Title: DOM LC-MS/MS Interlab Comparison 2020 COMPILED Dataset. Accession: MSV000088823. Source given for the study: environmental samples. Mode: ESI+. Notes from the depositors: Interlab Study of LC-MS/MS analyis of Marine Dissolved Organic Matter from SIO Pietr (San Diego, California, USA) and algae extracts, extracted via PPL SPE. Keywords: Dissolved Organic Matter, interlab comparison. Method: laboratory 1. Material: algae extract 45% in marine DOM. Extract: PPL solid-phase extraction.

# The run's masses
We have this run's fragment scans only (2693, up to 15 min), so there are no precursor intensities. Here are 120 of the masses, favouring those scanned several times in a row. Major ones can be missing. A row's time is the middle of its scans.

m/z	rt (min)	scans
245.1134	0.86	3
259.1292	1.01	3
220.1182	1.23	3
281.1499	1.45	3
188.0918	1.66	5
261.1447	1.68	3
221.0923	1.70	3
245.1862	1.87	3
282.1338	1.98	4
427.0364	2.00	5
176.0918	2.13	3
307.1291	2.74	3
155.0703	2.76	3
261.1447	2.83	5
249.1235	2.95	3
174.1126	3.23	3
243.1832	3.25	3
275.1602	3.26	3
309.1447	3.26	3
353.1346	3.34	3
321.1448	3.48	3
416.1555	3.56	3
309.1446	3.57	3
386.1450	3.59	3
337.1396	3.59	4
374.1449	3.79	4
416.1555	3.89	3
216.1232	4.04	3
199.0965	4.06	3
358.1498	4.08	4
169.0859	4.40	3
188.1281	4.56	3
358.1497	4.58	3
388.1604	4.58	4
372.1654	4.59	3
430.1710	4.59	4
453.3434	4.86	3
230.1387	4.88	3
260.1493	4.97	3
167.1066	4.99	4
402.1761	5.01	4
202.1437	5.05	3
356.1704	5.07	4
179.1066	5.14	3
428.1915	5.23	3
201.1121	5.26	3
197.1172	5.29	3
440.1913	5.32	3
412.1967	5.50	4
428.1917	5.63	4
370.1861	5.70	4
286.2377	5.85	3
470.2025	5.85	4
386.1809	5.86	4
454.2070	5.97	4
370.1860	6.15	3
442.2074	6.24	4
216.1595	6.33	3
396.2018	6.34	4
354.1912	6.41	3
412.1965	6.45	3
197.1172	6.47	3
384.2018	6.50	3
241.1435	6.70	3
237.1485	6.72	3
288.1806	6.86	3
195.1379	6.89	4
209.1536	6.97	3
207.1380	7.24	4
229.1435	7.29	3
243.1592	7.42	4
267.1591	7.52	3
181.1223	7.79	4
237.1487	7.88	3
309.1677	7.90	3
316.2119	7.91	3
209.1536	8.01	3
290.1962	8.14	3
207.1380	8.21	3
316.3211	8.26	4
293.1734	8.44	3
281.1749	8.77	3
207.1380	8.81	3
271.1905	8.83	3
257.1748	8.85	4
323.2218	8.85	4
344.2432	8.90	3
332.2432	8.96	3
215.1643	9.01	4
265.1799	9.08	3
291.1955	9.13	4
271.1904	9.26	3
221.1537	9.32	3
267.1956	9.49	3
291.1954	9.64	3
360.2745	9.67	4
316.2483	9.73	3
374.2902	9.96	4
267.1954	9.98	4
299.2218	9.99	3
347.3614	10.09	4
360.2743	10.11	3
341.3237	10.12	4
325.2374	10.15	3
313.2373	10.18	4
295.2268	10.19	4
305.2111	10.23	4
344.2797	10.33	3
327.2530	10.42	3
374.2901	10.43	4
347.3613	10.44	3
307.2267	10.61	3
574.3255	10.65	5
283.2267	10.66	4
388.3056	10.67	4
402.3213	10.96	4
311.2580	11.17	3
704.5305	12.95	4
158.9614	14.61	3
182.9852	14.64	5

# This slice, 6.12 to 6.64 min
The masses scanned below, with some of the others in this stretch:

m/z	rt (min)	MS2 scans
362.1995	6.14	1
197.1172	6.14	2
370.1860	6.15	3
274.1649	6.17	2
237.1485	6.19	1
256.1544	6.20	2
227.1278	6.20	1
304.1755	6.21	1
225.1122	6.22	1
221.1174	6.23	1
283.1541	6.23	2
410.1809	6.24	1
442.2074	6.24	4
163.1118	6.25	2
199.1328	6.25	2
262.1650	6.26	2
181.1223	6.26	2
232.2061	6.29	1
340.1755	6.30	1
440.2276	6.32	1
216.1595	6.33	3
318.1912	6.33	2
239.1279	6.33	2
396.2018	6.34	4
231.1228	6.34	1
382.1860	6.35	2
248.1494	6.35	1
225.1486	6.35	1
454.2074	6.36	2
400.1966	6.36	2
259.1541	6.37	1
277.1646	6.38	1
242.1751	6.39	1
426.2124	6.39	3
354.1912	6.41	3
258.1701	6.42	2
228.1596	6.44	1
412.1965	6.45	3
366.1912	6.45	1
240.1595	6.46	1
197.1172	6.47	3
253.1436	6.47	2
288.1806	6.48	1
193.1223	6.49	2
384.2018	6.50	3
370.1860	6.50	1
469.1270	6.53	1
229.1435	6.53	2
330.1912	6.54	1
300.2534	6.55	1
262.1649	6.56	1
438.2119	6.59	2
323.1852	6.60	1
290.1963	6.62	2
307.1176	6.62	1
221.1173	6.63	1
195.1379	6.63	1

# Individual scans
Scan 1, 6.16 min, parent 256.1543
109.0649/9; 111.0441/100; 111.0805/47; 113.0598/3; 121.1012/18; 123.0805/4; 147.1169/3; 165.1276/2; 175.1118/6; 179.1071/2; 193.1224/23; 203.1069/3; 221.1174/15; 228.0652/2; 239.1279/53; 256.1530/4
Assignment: Ion formula C13H22NO4+; adduct and structure open.
Peak assignments: 256.1530 precursor; 239.1279 C13H19O4+; 221.1174 C13H17O3+; 193.1224 C12H17O2+; 175.1118 C12H15O+; 123.0805 C8H11O+; 111.0805 C7H11O+; 111.0441 C6H7O2+; 109.0649 C7H9O+

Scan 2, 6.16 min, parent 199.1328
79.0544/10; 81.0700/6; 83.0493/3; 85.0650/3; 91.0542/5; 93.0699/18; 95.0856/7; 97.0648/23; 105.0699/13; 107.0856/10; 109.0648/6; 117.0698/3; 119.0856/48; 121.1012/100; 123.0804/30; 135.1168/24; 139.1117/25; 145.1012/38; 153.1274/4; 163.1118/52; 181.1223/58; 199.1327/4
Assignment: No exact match. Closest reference: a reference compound, CC(C)(O)C1CC=C(CCO)C(O)C1 ([M+H-H2O]+ 183.1380), shifted by +15.9949 (+O). That gives C11H19O3+. The formula is firmer than the structure.
Peak assignments: 199.1327 precursor; 181.1223 C11H17O2+; 163.1118 C11H15O+; 153.1274 C10H17O+; 139.1117 C9H15O+; 135.1168 C10H15+; 123.0804 C8H11O+; 119.0856 C9H11+; 117.0698 C9H9+; 109.0648 C7H9O+; 107.0856 C8H11+; 105.0699 C8H9+; 97.0648 C6H9O+; 95.0856 C7H11+; 93.0699 C7H9+; 91.0542 C7H7+; 85.0650 C5H9O+; 83.0493 C5H7O+; 81.0700 C6H9+; 79.0544 C6H7+

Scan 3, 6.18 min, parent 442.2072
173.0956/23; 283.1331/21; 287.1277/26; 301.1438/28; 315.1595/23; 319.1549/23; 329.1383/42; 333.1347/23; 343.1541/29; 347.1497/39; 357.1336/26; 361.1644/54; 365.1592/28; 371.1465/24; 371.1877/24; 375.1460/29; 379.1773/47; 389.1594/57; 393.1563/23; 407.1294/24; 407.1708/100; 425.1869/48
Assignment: C21H32NO9+; most likely C21H28O9 as [M+NH4]+. No structure assigned.
Peak assignments: 407.1708 C21H27O8+; 389.1594 C21H25O7+; 365.1592 C19H25O7+; 361.1644 C20H25O6+; 357.1336 C20H21O6+; 347.1497 C19H23O6+; 343.1541 C20H23O5+; 333.1347 C18H21O6+; 329.1383 C19H21O5+; 319.1549 C18H23O5+; 315.1595 C19H23O4+; 301.1438 C18H21O4+; 283.1331 C18H19O3+; 173.0956 C12H13O+

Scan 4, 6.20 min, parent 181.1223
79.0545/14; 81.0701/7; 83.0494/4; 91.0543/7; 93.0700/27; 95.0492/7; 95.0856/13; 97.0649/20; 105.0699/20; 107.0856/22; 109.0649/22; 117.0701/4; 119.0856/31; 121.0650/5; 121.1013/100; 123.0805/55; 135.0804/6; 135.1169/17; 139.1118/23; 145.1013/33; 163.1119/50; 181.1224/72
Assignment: Ion formula C11H17O2+; adduct and structure open. Possibly formed in the source.
Peak assignments: 181.1224 precursor; 163.1119 C11H15O+; 145.1013 C11H13+; 139.1118 C9H15O+; 135.1169 C10H15+; 135.0804 C9H11O+; 123.0805 C8H11O+; 121.0650 C8H9O+; 119.0856 C9H11+; 117.0701 C9H9+; 109.0649 C7H9O+; 107.0856 C8H11+; 105.0699 C8H9+; 97.0649 C6H9O+; 95.0856 C7H11+; 95.0492 C6H7O+; 93.0700 C7H9+; 91.0543 C7H7+; 81.0701 C6H9+; 79.0545 C6H7+

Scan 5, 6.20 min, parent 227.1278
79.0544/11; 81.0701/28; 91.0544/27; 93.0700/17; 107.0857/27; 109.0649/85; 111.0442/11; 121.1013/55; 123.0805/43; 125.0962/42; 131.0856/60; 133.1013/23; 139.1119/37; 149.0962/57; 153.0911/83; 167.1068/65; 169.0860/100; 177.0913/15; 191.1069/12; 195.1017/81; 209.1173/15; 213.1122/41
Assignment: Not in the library, but it fragments like Methyl jasmonate (CCC=CCC1C(=O)CCC1CC(=O)OC) offset by +1.9793 = +O -CH2. That gives C12H18O4 ([M+H]+). The scaffold is a hypothesis.
Peak assignments: 209.1173 C12H17O3+; 195.1017 C11H15O3+; 191.1069 C12H15O2+; 177.0913 C11H13O2+; 169.0860 C9H13O3+; 167.1068 C10H15O2+; 153.0911 C9H13O2+; 149.0962 C10H13O+; 133.1013 C10H13+; 131.0856 C10H11+; 125.0962 C8H13O+; 123.0805 C8H11O+; 111.0442 C6H7O2+; 109.0649 C7H9O+; 107.0857 C8H11+; 93.0700 C7H9+; 91.0544 C7H7+; 81.0701 C6H9+; 79.0544 C6H7+

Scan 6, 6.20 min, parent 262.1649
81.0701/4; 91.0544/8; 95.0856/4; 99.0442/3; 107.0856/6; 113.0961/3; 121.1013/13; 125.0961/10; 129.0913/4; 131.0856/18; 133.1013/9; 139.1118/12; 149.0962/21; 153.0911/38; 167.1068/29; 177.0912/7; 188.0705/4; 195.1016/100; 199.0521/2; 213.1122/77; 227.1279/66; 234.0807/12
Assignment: C12H24NO5+; most likely C12H20O5 as [M+NH4]+. No structure assigned.
Peak assignments: 227.1279 C12H19O4+; 213.1122 C11H17O4+; 195.1016 C11H15O3+; 177.0912 C11H13O2+; 167.1068 C10H15O2+; 153.0911 C9H13O2+; 149.0962 C10H13O+; 139.1118 C9H15O+; 133.1013 C10H13+; 131.0856 C10H11+; 125.0961 C8H13O+; 107.0856 C8H11+; 95.0856 C7H11+; 91.0544 C7H7+

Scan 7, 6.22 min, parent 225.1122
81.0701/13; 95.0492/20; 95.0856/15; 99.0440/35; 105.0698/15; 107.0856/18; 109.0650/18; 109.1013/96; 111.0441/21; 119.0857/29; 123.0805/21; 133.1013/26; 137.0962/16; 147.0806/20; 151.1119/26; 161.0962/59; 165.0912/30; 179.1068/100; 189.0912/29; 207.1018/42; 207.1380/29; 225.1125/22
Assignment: Ion formula C12H17O4+; adduct and structure open.
Peak assignments: 225.1125 precursor; 207.1018 C12H15O3+; 189.0912 C12H13O2+; 179.1068 C11H15O2+; 165.0912 C10H13O2+; 161.0962 C11H13O+; 151.1119 C10H15O+; 147.0806 C10H11O+; 137.0962 C9H13O+; 133.1013 C10H13+; 123.0805 C8H11O+; 119.0857 C9H11+; 111.0441 C6H7O2+; 109.1013 C8H13+; 109.0650 C7H9O+; 107.0856 C8H11+; 105.0698 C8H9+; 99.0440 C5H7O2+; 95.0856 C7H11+; 95.0492 C6H7O+; 81.0701 C6H9+

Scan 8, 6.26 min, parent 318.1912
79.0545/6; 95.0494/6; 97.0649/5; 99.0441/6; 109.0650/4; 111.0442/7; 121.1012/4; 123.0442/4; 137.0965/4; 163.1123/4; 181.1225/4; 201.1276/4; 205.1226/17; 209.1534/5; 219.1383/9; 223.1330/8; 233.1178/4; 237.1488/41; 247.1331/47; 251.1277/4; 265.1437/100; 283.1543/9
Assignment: Ion formula C15H28NO6+; adduct and structure open.
Peak assignments: 283.1543 C15H23O5+; 265.1437 C15H21O4+; 247.1331 C15H19O3+; 237.1488 C14H21O3+; 233.1178 C14H17O3+; 223.1330 C13H19O3+; 219.1383 C14H19O2+; 209.1534 C13H21O2+; 205.1226 C13H17O2+; 123.0442 C7H7O2+; 111.0442 C6H7O2+; 99.0441 C5H7O2+; 97.0649 C6H9O+; 95.0494 C6H7O+; 79.0545 C6H7+

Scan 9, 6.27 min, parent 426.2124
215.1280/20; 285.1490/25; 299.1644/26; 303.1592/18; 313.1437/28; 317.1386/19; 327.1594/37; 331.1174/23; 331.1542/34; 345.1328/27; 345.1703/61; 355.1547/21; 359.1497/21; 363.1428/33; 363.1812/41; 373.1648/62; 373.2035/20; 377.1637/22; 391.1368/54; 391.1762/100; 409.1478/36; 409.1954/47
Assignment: C21H32NO8+; most likely C21H28O8 as [M+NH4]+. No structure assigned.
Peak assignments: 391.1762 C21H27O7+; 373.1648 C21H25O6+; 363.1812 C20H27O6+; 359.1497 C20H23O6+; 355.1547 C21H23O5+; 345.1703 C20H25O5+; 345.1328 C19H21O6+; 331.1542 C19H23O5+; 331.1174 C18H19O6+; 327.1594 C20H23O4+; 317.1386 C18H21O5+; 313.1437 C19H21O4+; 303.1592 C18H23O4+; 299.1644 C19H23O3+; 285.1490 C18H21O3+; 215.1280 C11H19O4+

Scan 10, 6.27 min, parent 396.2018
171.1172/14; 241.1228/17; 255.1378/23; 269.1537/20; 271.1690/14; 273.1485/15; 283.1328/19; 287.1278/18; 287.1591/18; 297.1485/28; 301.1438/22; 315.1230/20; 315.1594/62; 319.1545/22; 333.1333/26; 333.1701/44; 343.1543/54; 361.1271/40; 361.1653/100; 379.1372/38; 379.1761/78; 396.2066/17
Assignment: C20H30NO7+; most likely C20H26O7 as [M+NH4]+. No structure assigned.
Peak assignments: 396.2066 precursor; 379.1761 C20H27O7+; 361.1653 C20H25O6+; 343.1543 C20H23O5+; 333.1701 C19H25O5+; 333.1333 C18H21O6+; 319.1545 C18H23O5+; 315.1594 C19H23O4+; 315.1230 C18H19O5+; 301.1438 C18H21O4+; 297.1485 C19H21O3+; 287.1278 C17H19O4+; 283.1328 C18H19O3+; 273.1485 C17H21O3+; 271.1690 C18H23O2+; 269.1537 C18H21O2+; 255.1378 C17H19O2+; 171.1172 C13H15+

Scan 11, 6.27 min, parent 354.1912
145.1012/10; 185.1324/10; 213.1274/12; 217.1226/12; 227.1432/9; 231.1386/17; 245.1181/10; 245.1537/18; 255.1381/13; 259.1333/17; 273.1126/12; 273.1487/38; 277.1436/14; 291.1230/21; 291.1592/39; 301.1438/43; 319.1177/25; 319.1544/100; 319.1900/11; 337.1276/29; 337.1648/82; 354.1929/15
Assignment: C18H28NO6+; most likely C18H24O6 as [M+NH4]+. No structure assigned.
Peak assignments: 354.1929 precursor; 337.1648 C18H25O6+; 319.1544 C18H23O5+; 301.1438 C18H21O4+; 291.1592 C17H23O4+; 291.1230 C16H19O5+; 277.1436 C16H21O4+; 273.1487 C17H21O3+; 273.1126 C16H17O4+; 259.1333 C16H19O3+; 255.1381 C17H19O2+; 245.1537 C16H21O2+; 245.1181 C15H17O3+; 231.1386 C15H19O2+; 227.1432 C16H19O+; 217.1226 C14H17O2+; 213.1274 C15H17O+; 185.1324 C14H17+; 145.1012 C11H13+

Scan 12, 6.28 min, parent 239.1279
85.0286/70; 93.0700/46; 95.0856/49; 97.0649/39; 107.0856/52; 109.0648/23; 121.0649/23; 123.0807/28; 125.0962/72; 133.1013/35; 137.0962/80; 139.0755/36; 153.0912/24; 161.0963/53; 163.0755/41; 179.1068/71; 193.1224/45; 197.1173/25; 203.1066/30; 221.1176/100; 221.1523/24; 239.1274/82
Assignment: Ion formula C13H19O4+; adduct and structure open.
Peak assignments: 239.1274 precursor; 221.1176 C13H17O3+; 203.1066 C13H15O2+; 197.1173 C11H17O3+; 193.1224 C12H17O2+; 179.1068 C11H15O2+; 163.0755 C10H11O2+; 161.0963 C11H13O+; 153.0912 C9H13O2+; 139.0755 C8H11O2+; 137.0962 C9H13O+; 133.1013 C10H13+; 125.0962 C8H13O+; 123.0807 C8H11O+; 121.0649 C8H9O+; 109.0648 C7H9O+; 107.0856 C8H11+; 97.0649 C6H9O+; 95.0856 C7H11+; 93.0700 C7H9+; 85.0286 C4H5O2+

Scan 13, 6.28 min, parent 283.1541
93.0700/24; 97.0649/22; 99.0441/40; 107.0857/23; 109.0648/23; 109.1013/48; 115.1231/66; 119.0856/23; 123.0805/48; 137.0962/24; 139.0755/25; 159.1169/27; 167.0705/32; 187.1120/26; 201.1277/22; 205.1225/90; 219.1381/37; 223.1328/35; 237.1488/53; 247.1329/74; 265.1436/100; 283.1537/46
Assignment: Ion formula C15H23O5+; adduct and structure open.
Peak assignments: 283.1537 precursor; 265.1436 C15H21O4+; 247.1329 C15H19O3+; 237.1488 C14H21O3+; 223.1328 C13H19O3+; 219.1381 C14H19O2+; 205.1225 C13H17O2+; 201.1277 C14H17O+; 187.1120 C13H15O+; 167.0705 C9H11O3+; 159.1169 C12H15+; 139.0755 C8H11O2+; 137.0962 C9H13O+; 123.0805 C8H11O+; 119.0856 C9H11+; 109.1013 C8H13+; 109.0648 C7H9O+; 107.0857 C8H11+; 99.0441 C5H7O2+; 97.0649 C6H9O+; 93.0700 C7H9+

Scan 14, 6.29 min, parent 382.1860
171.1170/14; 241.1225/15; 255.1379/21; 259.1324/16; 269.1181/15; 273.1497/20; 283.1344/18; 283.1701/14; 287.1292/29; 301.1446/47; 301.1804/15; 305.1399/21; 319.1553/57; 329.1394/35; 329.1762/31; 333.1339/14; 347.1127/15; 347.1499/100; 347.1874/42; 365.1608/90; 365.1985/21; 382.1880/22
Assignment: C19H28NO7+; most likely C19H24O7 as [M+NH4]+. No structure assigned.
Peak assignments: 382.1880 precursor; 365.1608 C19H25O7+; 347.1499 C19H23O6+; 333.1339 C18H21O6+; 329.1394 C19H21O5+; 319.1553 C18H23O5+; 301.1446 C18H21O4+; 273.1497 C17H21O3+; 269.1181 C17H17O3+; 259.1324 C16H19O3+; 255.1379 C17H19O2+; 241.1225 C16H17O2+; 171.1170 C13H15+

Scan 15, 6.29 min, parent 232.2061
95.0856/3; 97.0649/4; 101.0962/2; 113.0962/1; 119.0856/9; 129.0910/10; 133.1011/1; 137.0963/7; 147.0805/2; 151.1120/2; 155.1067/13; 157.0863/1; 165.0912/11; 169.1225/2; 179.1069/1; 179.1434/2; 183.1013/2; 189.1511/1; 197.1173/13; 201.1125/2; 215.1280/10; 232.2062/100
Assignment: Low-mass fragments fit 133.1011 C10H13+, 119.0856 C9H11+, 95.0856 C7H11+. No confident formula. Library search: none.

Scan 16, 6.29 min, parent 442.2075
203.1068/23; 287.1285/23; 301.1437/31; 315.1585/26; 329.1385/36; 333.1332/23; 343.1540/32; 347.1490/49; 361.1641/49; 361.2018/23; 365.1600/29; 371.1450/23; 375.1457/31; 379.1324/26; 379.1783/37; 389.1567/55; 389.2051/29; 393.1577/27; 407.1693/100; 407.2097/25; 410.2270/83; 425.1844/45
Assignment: Ion formula C21H32NO9+; adduct and structure open.
Peak assignments: 407.1693 C21H27O8+; 389.2051 C18H31NO8+•; 365.1600 C19H25O7+; 361.1641 C20H25O6+; 347.1490 C19H23O6+; 343.1540 C20H23O5+; 333.1332 C18H21O6+; 329.1385 C19H21O5+; 315.1585 C19H23O4+; 301.1437 C18H21O4+; 203.1068 C13H15O2+

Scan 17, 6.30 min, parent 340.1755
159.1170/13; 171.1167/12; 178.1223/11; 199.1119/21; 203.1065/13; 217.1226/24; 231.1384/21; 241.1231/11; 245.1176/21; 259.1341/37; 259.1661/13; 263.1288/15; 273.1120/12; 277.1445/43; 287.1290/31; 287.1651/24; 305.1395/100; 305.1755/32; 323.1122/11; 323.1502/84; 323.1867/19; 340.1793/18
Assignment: C17H26NO6+; most likely C17H22O6 as [M+NH4]+. No structure assigned.
Peak assignments: 340.1793 precursor; 323.1502 C17H23O6+; 305.1395 C17H21O5+; 287.1290 C17H19O4+; 277.1445 C16H21O4+; 273.1120 C16H17O4+; 263.1288 C15H19O4+; 259.1341 C16H19O3+; 245.1176 C15H17O3+; 241.1231 C16H17O2+; 231.1384 C15H19O2+; 217.1226 C14H17O2+; 203.1065 C13H15O2+; 199.1119 C14H15O+; 178.1223 C11H16NO+; 171.1167 C13H15+; 159.1170 C12H15+

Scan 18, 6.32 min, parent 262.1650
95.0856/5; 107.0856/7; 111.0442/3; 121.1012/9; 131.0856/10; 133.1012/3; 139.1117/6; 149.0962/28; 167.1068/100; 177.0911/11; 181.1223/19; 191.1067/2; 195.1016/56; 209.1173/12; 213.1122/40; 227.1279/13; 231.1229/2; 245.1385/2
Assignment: C12H24NO5+; most likely C12H20O5 as [M+NH4]+. No structure assigned.
Peak assignments: 227.1279 C12H19O4+; 213.1122 C11H17O4+; 209.1173 C12H17O3+; 195.1016 C11H15O3+; 181.1223 C11H17O2+; 177.0911 C11H13O2+; 167.1068 C10H15O2+; 149.0962 C10H13O+; 139.1117 C9H15O+; 131.0856 C10H11+; 107.0856 C8H11+; 95.0856 C7H11+

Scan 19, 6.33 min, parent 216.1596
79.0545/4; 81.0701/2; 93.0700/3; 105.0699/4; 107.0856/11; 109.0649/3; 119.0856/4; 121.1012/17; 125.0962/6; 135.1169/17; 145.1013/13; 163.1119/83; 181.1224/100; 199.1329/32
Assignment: Level 3: related to the [M+NH4]+ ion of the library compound, CC(C)(O)C1CC=C(CCO)C(O)C1, with -H2 (-2.0157 Da). That gives C11H18O3 ([M+NH4]+). Treat the relationship as a lead only.
Peak assignments: 181.1224 C11H17O2+; 163.1119 C11H15O+; 145.1013 C11H13+; 125.0962 C8H13O+; 119.0856 C9H11+; 109.0649 C7H9O+; 107.0856 C8H11+; 105.0699 C8H9+; 93.0700 C7H9+; 81.0701 C6H9+; 79.0545 C6H7+

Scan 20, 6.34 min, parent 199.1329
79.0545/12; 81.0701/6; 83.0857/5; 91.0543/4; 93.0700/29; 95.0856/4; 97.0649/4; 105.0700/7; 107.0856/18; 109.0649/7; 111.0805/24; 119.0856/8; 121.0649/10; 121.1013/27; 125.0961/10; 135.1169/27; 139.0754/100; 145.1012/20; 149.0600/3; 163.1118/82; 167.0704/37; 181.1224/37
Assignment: Appears at about the same time as scan 19, and the two masses fit one molecule, C11H18O3, as [M+NH4]+ there and [M+H]+ here. The ion is then C11H19O3+.
Peak assignments: 181.1224 C11H17O2+; 163.1118 C11H15O+; 145.1012 C11H13+; 139.0754 C8H11O2+; 135.1169 C10H15+; 125.0961 C8H13O+; 121.0649 C8H9O+; 119.0856 C9H11+; 111.0805 C7H11O+; 109.0649 C7H9O+; 107.0856 C8H11+; 105.0700 C8H9+; 95.0856 C7H11+; 93.0700 C7H9+; 83.0857 C6H11+; 81.0701 C6H9+; 79.0545 C6H7+

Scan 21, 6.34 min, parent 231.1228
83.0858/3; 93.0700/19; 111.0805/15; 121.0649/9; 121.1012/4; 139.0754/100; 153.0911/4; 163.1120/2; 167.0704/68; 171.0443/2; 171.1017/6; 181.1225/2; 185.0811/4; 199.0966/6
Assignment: C11H19O5+; most likely C11H18O5 as [M+H]+. No structure assigned.
Possible structures for C11H18O5 [M+H]+ (probability): dimethyl 4-oxononanedioate, COC(=O)CCCCC(=O)CCC(=O)OC, p=0.18; none of these, p=0.82
Peak assignments: 199.0966 C10H15O4+; 171.1017 C9H15O3+; 167.0704 C9H11O3+; 139.0754 C8H11O2+; 121.0649 C8H9O+; 111.0805 C7H11O+; 93.0700 C7H9+

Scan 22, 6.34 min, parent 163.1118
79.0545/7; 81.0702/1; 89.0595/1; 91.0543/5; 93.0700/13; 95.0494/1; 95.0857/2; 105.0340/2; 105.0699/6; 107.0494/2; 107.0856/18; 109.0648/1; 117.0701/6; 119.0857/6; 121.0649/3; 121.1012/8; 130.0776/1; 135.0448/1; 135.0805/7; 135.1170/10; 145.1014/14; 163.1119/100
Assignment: Appears at about the same time as scan 19, and the two masses fit one molecule, C11H18O3, as [M+NH4]+ there and [M+H-2H2O]+ here. So this ion is probably C11H15O+.
Peak assignments: 163.1119 precursor; 145.1014 C11H13+; 135.1170 C10H15+; 135.0805 C9H11O+; 121.0649 C8H9O+; 119.0857 C9H11+; 117.0701 C9H9+; 109.0648 C7H9O+; 107.0856 C8H11+; 107.0494 C7H7O+; 105.0699 C8H9+; 95.0857 C7H11+; 95.0494 C6H7O+; 93.0700 C7H9+; 91.0543 C7H7+; 81.0702 C6H9+; 79.0545 C6H7+

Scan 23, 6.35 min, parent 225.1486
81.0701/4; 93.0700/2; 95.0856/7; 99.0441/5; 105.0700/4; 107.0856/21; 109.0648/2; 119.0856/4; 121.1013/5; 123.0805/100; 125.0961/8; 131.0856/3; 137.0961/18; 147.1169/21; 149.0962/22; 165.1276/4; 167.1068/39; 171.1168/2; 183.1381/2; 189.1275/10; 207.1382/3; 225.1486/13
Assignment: Ion formula C13H21O3+; adduct and structure open.
Peak assignments: 225.1486 precursor; 189.1275 C13H17O+; 167.1068 C10H15O2+; 165.1276 C11H17O+; 149.0962 C10H13O+; 147.1169 C11H15+; 137.0961 C9H13O+; 125.0961 C8H13O+; 123.0805 C8H11O+; 107.0856 C8H11+; 99.0441 C5H7O2+; 95.0856 C7H11+; 81.0701 C6H9+

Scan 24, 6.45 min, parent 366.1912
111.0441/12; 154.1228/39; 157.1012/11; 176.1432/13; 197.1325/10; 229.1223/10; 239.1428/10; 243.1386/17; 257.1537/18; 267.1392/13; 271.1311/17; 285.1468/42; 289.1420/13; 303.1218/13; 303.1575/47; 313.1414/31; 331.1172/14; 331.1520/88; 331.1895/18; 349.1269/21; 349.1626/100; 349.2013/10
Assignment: Ion formula C19H28NO6+; adduct and structure open. A better scan would help confirm this.

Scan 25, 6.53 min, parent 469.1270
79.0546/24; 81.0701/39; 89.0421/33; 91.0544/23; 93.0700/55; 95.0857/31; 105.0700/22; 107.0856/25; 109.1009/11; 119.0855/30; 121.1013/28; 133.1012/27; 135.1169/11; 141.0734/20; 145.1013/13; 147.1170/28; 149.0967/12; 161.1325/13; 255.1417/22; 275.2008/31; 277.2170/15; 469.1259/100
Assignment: Low-mass fragments fit 161.1325 C12H17+, 149.0967 C10H13O+, 147.1170 C11H15+, 145.1013 C11H13+, 135.1169 C10H15+, 133.1012 C10H13+, 119.0855 C9H11+, 109.1009 C8H13+, 107.0856 C8H11+, 105.0700 C8H9+, 95.0857 C7H11+, 93.0700 C7H9+, 91.0544 C7H7+, 81.0701 C6H9+, 79.0546 C6H7+. Candidate ion formulas, none certain: C20H25N2O9S+, score 0.16. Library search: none.

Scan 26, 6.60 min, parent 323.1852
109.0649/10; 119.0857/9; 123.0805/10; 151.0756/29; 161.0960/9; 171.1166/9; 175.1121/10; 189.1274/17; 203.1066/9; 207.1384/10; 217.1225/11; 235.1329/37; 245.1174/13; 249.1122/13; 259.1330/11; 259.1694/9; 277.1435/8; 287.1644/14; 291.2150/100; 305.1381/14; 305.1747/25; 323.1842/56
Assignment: Ion formula C18H27O5+; adduct and structure open.
Peak assignments: 323.1842 precursor; 305.1747 C18H25O4+; 287.1644 C18H23O3+; 277.1435 C16H21O4+; 259.1694 C17H23O2+; 259.1330 C16H19O3+; 249.1122 C14H17O4+; 245.1174 C15H17O3+; 235.1329 C14H19O3+; 217.1225 C14H17O2+; 207.1384 C13H19O2+; 203.1066 C13H15O2+; 189.1274 C13H17O+; 175.1121 C12H15O+; 171.1166 C13H15+; 161.0960 C11H13O+; 151.0756 C9H11O2+; 123.0805 C8H11O+; 119.0857 C9H11+; 109.0649 C7H9O+

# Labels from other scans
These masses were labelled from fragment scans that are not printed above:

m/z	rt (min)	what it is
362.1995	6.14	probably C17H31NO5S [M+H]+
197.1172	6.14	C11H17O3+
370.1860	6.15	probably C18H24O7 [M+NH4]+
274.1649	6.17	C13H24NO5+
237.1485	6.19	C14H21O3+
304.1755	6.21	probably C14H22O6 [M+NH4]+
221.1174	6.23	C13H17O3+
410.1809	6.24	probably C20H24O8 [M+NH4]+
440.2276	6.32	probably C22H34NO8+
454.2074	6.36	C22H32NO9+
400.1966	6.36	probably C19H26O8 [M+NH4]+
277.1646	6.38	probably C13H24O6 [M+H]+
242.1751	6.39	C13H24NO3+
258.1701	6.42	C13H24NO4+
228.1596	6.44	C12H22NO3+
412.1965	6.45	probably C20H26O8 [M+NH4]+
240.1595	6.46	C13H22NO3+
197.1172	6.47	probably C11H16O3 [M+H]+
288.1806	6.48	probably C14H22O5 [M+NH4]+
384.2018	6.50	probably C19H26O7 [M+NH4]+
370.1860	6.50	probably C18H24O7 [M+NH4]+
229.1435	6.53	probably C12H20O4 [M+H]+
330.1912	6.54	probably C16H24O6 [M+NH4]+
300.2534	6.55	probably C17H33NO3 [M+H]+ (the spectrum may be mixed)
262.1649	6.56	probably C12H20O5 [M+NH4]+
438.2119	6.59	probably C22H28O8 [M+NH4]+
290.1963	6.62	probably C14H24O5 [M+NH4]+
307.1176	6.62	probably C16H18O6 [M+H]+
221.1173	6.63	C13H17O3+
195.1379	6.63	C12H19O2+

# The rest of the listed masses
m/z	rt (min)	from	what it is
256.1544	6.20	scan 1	C13H22NO4+
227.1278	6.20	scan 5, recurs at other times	probably C12H18O4 [M+H]+ (perhaps background, or a peak's tail)
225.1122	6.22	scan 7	C12H17O4+
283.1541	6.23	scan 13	C15H23O5+
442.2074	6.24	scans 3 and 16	probably C21H28O9 [M+NH4]+
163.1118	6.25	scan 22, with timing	probably [M+H-2H2O]+ of the molecule that gives 199.1328 (C11H18O3)
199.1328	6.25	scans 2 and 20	probably C11H18O3 [M+H]+
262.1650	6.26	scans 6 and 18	probably C12H20O5 [M+NH4]+
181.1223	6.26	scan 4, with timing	probably [M+H-H2O]+ of the molecule that gives 199.1328 (C11H18O3)
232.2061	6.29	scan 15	unassigned
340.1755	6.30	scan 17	probably C17H22O6 [M+NH4]+
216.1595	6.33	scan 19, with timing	probably [M+NH4]+ of the molecule that gives 199.1328 (C11H18O3)
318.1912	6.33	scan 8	C15H28NO6+
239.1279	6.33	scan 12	C13H19O4+
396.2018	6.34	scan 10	probably C20H26O7 [M+NH4]+
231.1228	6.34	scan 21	probably C11H18O5 [M+H]+
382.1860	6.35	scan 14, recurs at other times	probably C19H24O7 [M+NH4]+ (perhaps background, or a peak's tail)
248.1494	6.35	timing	probably [M+NH4]+ of the molecule that gives 231.1228 (C11H18O5)
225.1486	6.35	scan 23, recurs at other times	C13H21O3+ (perhaps background, or a peak's tail)
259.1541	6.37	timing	probably [M+H-H2O]+ of the molecule that gives 277.1646 (C13H24O6)
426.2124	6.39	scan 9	probably C21H28O8 [M+NH4]+
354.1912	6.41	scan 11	probably C18H24O6 [M+NH4]+
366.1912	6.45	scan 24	probably C19H28NO6+
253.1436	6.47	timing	probably [M+H-H2O]+ of the molecule that gives 288.1806 (C14H22O5)
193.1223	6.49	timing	probably [M+H-2H2O]+ of the molecule that gives 229.1435 (C12H20O4)
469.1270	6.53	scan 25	unassigned
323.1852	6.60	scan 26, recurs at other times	C18H27O5+ (perhaps background, or a peak's tail)

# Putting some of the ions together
- At 6.25 min, 4 masses probably come from one molecule, C11H18O3: 199.1328 [M+H]+, 216.1595 [M+NH4]+, 181.1223 [M+H-H2O]+ and 163.1118 [M+H-2H2O]+.
- At 6.34 min, 2 masses probably come from one molecule, C11H18O5: 231.1228 [M+H]+ and 248.1494 [M+NH4]+.
- At 6.38 min, 2 masses probably come from one molecule, C13H24O6: 277.1646 [M+H]+ and 259.1541 [M+H-H2O]+.
- At 6.48 min, 2 masses probably come from one molecule, C14H22O5: 288.1806 [M+NH4]+ and 253.1436 [M+H-H2O]+.
- At 6.53 min, 2 masses probably come from one molecule, C12H20O4: 229.1435 [M+H]+ and 193.1223 [M+H-2H2O]+.